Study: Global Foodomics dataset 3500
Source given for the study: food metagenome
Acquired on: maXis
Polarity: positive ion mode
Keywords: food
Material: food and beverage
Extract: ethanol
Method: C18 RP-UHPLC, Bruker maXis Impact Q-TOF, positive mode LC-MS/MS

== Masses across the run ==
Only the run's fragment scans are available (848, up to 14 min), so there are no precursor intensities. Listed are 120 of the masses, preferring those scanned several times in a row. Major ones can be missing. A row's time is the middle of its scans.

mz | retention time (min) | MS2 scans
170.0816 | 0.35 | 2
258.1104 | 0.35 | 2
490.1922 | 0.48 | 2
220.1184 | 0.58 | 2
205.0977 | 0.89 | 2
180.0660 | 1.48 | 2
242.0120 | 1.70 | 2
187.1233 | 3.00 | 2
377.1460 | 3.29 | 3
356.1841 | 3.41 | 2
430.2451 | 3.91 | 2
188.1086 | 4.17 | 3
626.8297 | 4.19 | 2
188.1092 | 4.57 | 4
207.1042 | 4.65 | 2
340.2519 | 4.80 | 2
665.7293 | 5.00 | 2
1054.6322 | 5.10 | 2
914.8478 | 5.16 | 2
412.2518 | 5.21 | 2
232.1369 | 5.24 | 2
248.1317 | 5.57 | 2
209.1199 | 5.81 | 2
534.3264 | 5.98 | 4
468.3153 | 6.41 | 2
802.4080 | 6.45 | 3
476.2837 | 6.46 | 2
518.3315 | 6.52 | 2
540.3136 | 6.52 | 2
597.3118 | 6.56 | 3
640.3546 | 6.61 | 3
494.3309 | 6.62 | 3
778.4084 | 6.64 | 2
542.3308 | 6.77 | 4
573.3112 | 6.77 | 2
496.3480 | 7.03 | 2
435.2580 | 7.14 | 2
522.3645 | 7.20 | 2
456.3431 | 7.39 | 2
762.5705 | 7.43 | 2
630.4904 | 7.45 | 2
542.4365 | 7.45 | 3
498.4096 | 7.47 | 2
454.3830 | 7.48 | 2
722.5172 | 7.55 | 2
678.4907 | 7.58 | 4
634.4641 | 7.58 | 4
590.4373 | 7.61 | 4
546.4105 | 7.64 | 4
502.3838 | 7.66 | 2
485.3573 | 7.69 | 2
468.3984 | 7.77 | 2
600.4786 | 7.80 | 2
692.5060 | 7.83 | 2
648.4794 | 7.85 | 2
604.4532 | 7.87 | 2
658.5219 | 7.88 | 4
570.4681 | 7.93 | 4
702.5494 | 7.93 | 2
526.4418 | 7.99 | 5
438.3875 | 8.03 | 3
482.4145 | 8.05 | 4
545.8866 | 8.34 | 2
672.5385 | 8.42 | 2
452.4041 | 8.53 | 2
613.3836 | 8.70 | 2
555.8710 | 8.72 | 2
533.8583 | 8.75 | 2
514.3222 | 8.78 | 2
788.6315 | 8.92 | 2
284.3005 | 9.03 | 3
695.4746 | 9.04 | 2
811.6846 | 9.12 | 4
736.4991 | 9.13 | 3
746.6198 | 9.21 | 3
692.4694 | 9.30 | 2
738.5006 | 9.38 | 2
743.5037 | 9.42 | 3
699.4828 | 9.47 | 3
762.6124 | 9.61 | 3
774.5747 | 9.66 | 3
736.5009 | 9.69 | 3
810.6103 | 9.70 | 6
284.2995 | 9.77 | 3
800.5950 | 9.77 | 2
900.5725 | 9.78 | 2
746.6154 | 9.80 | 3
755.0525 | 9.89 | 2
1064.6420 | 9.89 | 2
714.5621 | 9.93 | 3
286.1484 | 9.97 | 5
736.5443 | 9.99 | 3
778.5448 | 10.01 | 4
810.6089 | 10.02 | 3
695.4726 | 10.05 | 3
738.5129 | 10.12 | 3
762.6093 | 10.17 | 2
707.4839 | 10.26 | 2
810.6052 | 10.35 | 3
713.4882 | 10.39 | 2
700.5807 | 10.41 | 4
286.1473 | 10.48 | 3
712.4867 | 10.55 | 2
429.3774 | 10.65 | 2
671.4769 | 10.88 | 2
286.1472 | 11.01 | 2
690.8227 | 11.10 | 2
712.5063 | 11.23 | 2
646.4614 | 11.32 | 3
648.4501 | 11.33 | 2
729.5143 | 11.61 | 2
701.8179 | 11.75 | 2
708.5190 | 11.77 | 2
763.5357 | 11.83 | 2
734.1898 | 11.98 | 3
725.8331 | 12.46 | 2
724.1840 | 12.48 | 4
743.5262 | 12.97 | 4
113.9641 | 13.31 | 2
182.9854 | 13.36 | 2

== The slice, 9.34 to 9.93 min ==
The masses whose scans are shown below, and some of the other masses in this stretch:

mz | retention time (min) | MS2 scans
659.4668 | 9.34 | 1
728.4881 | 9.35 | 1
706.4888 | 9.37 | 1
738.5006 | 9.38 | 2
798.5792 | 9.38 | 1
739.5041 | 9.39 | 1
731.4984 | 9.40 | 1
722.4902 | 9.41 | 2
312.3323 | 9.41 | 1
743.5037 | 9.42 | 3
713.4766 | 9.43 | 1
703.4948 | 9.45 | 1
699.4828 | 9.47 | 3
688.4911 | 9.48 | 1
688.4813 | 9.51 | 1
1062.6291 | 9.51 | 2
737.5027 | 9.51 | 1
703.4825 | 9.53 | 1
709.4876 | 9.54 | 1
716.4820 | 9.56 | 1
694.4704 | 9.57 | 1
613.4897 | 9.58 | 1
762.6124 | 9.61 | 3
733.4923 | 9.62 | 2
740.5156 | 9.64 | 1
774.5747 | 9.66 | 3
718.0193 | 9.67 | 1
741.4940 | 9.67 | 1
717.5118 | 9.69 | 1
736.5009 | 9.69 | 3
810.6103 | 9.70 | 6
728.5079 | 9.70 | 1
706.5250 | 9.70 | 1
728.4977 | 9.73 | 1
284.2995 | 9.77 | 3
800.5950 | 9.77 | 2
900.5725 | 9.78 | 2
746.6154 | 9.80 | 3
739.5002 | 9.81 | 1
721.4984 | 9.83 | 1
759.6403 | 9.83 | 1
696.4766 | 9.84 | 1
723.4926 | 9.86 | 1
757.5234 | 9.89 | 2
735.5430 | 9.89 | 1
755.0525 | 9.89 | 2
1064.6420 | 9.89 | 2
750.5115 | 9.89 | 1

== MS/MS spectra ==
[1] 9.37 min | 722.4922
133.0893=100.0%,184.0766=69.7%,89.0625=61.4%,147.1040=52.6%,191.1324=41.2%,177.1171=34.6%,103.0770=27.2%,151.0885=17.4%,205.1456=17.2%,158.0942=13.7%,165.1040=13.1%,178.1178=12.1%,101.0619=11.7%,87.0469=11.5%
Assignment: No confident formula. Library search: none.

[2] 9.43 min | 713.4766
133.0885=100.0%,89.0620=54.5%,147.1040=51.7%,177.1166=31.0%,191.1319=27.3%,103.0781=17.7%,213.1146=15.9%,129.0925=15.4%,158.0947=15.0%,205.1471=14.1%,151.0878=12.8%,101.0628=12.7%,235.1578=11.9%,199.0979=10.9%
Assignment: Fragments with one fitting formula: 129.0925 C7H13O2+. No confident formula. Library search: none.

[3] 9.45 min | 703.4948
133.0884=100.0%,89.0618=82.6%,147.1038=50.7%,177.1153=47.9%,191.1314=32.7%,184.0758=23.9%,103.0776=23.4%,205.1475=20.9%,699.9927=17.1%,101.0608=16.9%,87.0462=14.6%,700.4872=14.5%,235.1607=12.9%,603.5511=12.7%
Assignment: Best ion formula, uncertain: C36H72NaO11+. Another ion of the same compound would help confirm this. Some main peaks are unassigned, so the spectrum may be mixed.

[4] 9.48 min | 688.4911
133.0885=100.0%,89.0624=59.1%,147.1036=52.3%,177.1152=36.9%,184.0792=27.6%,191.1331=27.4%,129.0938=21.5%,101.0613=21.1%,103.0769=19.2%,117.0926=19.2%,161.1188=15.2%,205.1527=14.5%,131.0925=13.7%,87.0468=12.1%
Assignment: Best ion formula, uncertain: C37H71NO8P+.

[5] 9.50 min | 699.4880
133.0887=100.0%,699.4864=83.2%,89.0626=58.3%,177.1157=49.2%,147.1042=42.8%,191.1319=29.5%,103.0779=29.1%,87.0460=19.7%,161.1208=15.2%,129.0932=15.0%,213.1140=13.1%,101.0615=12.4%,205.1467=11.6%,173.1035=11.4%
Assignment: Best ion formula, uncertain: C39H70O8P+. The selected precursor is its M+2 isotope peak.

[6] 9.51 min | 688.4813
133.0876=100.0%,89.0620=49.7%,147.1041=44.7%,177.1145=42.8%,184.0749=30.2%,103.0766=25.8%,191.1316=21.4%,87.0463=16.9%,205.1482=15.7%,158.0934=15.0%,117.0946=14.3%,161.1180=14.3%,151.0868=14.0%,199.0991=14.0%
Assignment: Fragments with one fitting formula: 103.0766 C5H11O2+. No confident formula. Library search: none.

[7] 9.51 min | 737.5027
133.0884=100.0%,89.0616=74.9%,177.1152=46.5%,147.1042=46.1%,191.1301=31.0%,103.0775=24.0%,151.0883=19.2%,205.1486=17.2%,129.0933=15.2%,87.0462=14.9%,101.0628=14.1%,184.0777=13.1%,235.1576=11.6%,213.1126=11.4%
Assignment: No confident formula. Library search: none.

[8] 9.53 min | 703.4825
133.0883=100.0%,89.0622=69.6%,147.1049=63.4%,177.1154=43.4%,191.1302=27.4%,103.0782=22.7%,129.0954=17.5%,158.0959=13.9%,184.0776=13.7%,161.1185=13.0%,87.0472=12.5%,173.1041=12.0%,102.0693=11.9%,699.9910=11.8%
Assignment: Fragments with one fitting formula: 161.1185 C8H17O3+. No confident formula. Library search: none.

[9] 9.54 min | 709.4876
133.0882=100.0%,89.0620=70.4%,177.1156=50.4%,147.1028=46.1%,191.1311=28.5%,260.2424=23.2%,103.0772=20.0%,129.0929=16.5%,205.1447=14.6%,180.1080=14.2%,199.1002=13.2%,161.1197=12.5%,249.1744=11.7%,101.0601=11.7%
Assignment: Fragments with one fitting formula: 147.1028 C7H15O3+. No confident formula. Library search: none.

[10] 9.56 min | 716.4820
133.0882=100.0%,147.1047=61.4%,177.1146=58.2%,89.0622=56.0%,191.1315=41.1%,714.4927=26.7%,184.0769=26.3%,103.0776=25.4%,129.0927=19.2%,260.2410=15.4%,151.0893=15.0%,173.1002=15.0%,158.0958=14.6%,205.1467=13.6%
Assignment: No confident formula. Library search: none.

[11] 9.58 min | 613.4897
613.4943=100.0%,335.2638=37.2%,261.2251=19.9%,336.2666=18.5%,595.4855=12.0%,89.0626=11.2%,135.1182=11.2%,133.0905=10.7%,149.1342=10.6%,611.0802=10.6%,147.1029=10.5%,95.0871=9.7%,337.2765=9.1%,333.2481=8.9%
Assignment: Fragments with one fitting formula: 147.1029 C7H15O3+, 135.1182 C10H15+. No confident formula. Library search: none.

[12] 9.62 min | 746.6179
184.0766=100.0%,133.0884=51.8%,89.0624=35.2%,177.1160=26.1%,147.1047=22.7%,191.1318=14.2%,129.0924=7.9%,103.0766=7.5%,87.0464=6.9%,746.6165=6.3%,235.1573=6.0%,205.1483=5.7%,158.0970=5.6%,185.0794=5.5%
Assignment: Fragments with one fitting formula: 158.0970 C11H12N+, 129.0924 C7H13O2+, 103.0766 C5H11O2+. No confident formula. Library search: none.

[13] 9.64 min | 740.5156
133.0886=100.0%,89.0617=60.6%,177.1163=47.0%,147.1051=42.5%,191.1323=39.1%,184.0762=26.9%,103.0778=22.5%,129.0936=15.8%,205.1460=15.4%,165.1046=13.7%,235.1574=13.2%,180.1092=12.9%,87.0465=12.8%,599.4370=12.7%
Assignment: Probably PE 34:1, C39H76NO8P, as [M+Na]+. Another ion of the same compound would help confirm this. (p = 0.71).
Assigned peaks:
  m/z 147.1051 C10H13N+•
  m/z 177.1163 C11H15NO+•
  m/z 184.0762 C12H10NO+
  m/z 191.1323 C12H17NO+•
  m/z 205.1460 C13H19NO+•
  m/z 235.1574 C14H21NO2+•

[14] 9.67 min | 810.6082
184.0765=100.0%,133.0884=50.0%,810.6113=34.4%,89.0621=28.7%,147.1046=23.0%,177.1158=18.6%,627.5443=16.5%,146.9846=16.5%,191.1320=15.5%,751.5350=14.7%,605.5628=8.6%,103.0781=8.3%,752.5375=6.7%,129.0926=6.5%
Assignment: Neutral losses: C3H9N to 751.5350. Fragments with one fitting formula: 129.0926 C7H13O2+. No confident formula. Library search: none.

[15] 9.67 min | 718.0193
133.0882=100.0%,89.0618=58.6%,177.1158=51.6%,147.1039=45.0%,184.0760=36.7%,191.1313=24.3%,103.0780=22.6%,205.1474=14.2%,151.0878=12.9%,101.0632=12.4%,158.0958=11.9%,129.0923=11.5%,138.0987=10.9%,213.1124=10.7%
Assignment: Fragments with one fitting formula: 129.0923 C7H13O2+. No confident formula. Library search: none.

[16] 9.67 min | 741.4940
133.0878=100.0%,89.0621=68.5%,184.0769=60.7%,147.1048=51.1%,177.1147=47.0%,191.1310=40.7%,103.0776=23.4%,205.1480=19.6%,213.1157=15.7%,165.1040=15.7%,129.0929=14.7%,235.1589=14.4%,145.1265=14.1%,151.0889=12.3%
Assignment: No confident formula. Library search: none.

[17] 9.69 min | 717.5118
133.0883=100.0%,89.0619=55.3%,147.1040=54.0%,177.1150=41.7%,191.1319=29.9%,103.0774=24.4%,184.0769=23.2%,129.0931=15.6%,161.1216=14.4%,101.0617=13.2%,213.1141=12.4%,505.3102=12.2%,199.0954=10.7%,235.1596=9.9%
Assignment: Best ion formula, uncertain: C39H74O9P+. A better scan would help confirm this. Some main peaks are unassigned, so the spectrum may be mixed.

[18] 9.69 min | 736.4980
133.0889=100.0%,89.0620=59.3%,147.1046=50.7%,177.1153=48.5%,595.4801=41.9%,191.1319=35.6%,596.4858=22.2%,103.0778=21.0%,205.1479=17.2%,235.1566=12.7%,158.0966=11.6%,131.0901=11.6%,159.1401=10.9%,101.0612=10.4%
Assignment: Neutral losses: C2H8NO4P to 595.4801. Fragments with one fitting formula: 158.0966 C11H12N+. No confident formula. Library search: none.

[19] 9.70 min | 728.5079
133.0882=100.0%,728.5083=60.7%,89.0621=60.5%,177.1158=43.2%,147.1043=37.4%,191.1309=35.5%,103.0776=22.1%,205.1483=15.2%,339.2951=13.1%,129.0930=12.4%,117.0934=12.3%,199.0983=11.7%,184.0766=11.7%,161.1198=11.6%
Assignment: No confident formula. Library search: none.

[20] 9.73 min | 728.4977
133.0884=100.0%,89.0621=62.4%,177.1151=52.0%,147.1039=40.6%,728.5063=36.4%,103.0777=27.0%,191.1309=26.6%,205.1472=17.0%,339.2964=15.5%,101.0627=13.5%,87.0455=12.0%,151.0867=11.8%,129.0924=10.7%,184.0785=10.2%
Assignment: Fragments with one fitting formula: 129.0924 C7H13O2+. No confident formula. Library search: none.

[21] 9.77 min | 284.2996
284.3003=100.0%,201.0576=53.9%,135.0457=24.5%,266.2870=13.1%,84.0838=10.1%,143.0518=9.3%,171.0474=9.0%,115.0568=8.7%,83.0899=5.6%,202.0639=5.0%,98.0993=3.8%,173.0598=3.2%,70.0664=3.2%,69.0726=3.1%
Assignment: Fragments with one fitting formula: 70.0664 C4H8N+. No confident formula. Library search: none.

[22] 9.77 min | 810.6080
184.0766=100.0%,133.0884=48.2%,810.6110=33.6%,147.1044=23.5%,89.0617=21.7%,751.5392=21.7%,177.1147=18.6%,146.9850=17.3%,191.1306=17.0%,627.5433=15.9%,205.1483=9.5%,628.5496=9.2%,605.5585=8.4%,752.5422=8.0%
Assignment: Neutral losses: C3H9N to 751.5392. No confident formula. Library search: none.

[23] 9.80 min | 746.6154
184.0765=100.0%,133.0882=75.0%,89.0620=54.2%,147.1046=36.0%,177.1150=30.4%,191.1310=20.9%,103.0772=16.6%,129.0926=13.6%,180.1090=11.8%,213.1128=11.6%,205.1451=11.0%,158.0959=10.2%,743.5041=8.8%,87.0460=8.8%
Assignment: Best ion formula, uncertain: C41H85N3O6P+. Another ion of the same compound would help confirm this. (p = 0.56).
Assigned peaks:
  m/z 129.0926 C7H13O2+
  m/z 184.0765 C12H10NO+

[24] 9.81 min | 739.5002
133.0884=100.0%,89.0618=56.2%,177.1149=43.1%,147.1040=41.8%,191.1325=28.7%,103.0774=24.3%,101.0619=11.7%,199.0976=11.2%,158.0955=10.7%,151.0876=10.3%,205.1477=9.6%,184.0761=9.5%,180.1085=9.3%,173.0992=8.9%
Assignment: Fragments with one fitting formula: 151.0876 C8H11N2O+. No confident formula. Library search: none.

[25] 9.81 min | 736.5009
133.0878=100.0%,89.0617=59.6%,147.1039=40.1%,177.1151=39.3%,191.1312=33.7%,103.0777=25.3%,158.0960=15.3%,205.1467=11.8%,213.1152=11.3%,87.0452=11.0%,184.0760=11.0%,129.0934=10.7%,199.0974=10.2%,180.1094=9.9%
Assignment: Fragments with one fitting formula: 87.0452 C4H7O2+. No confident formula. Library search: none.

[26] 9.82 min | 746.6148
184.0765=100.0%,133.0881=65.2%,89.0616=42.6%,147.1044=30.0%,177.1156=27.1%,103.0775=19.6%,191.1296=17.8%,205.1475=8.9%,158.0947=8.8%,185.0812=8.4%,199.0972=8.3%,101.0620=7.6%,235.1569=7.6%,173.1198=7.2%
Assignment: Best ion formula, uncertain: C41H85N3O6P+. Another ion of the same compound would help confirm this. (p = 0.56).
Assigned peaks:
  m/z 184.0765 C12H10NO+

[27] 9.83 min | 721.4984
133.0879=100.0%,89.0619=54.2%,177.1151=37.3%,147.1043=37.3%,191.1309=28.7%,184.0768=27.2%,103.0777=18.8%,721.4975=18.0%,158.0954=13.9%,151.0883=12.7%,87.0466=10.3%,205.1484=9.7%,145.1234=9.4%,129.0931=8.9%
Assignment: Fragments with one fitting formula: 145.1234 C8H17O2+. No confident formula. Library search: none.

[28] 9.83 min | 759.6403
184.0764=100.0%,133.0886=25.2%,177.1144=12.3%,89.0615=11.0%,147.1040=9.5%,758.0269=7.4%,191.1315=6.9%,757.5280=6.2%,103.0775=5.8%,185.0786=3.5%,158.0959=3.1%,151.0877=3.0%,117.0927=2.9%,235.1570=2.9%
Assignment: Ion C43H88N2O6P+, likely [M+H]+ of C43H87N2O6P; structure open. (p = 0.89). Likely class: Sphingolipids.
Assigned peaks:
  m/z 184.0764 C12H10NO+

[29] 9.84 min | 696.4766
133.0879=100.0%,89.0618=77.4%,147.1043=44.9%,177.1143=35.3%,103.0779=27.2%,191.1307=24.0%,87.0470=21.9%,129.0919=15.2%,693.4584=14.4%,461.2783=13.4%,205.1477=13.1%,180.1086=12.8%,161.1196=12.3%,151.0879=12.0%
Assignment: Fragments with one fitting formula: 129.0919 C7H13O2+. No confident formula. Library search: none.

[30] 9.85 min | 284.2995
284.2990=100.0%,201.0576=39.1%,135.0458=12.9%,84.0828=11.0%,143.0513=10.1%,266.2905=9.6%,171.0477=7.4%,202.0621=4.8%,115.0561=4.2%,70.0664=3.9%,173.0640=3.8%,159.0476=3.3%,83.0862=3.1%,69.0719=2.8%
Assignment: Neutral losses: H2O to 266.2905. Fragments with one fitting formula: 83.0862 C6H11+, 70.0664 C4H8N+. No confident formula. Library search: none.

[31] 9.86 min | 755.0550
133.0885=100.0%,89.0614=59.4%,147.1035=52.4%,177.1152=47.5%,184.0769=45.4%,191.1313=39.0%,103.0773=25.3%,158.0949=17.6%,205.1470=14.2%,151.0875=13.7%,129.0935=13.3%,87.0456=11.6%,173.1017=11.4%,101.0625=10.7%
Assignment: Fragments with one fitting formula: 151.0875 C8H11N2O+. No confident formula. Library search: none.

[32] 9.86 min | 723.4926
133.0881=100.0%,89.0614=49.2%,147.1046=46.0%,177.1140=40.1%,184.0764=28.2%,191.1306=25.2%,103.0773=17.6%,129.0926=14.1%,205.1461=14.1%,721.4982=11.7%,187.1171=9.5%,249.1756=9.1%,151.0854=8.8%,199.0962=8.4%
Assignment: Ion formula C39H73NaO8P+; adduct and structure open. A better scan would help confirm this. Some main peaks are unassigned, so the spectrum may be mixed.

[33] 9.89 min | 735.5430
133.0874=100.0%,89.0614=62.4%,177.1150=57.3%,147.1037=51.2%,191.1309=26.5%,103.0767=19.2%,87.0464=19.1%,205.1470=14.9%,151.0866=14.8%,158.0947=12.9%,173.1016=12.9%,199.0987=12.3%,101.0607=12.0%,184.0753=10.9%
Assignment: Fragments with one fitting formula: 103.0767 C5H11O2+, 101.0607 C5H9O2+. No confident formula. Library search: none.

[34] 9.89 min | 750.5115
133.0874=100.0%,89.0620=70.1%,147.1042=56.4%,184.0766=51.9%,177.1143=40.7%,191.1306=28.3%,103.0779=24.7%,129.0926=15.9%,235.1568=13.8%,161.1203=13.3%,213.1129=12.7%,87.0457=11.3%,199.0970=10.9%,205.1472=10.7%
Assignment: No confident formula. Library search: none.

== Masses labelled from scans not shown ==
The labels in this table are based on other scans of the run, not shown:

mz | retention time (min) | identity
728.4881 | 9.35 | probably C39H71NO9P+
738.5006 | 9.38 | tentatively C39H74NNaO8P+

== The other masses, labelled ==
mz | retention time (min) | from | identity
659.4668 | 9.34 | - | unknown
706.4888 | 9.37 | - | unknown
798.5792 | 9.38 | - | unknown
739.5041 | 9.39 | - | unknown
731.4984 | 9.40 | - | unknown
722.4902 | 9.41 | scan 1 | unknown
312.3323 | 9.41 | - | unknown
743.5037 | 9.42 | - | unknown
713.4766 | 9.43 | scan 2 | unknown
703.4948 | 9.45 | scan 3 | tentatively C36H72NaO11+ (the spectrum may be mixed)
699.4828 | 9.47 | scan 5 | perhaps an isotope peak of C39H70O8P+
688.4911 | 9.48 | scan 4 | tentatively C37H71NO8P+
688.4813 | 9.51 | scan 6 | unknown
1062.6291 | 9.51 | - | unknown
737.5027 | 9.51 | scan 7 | unknown
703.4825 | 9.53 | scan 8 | unknown
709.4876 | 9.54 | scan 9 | unknown
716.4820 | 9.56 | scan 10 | unknown
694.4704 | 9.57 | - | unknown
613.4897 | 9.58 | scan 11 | unknown
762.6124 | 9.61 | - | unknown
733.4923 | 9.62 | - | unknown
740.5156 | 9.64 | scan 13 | likely PE 34:1, C39H76NO8P [M+Na]+
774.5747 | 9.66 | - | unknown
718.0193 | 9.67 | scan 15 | unknown
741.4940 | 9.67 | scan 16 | unknown
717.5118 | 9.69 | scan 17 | tentatively C39H74O9P+ (the spectrum may be mixed)
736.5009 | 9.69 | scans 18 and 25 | unknown
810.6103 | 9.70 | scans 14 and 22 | unknown
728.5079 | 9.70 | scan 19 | unknown
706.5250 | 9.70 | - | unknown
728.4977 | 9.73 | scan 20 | unknown
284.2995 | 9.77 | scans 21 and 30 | unknown
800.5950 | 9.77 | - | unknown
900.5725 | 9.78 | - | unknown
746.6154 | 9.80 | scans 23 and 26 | tentatively C41H85N3O6P+
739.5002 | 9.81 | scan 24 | unknown
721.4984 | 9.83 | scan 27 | unknown
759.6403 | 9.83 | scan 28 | probably C43H87N2O6P [M+H]+
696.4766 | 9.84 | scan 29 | unknown
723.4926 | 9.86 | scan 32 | probably C39H73NaO8P+ (the spectrum may be mixed)
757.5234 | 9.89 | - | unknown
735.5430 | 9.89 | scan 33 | unknown
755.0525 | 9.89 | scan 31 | unknown
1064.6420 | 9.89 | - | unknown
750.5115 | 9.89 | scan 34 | unknown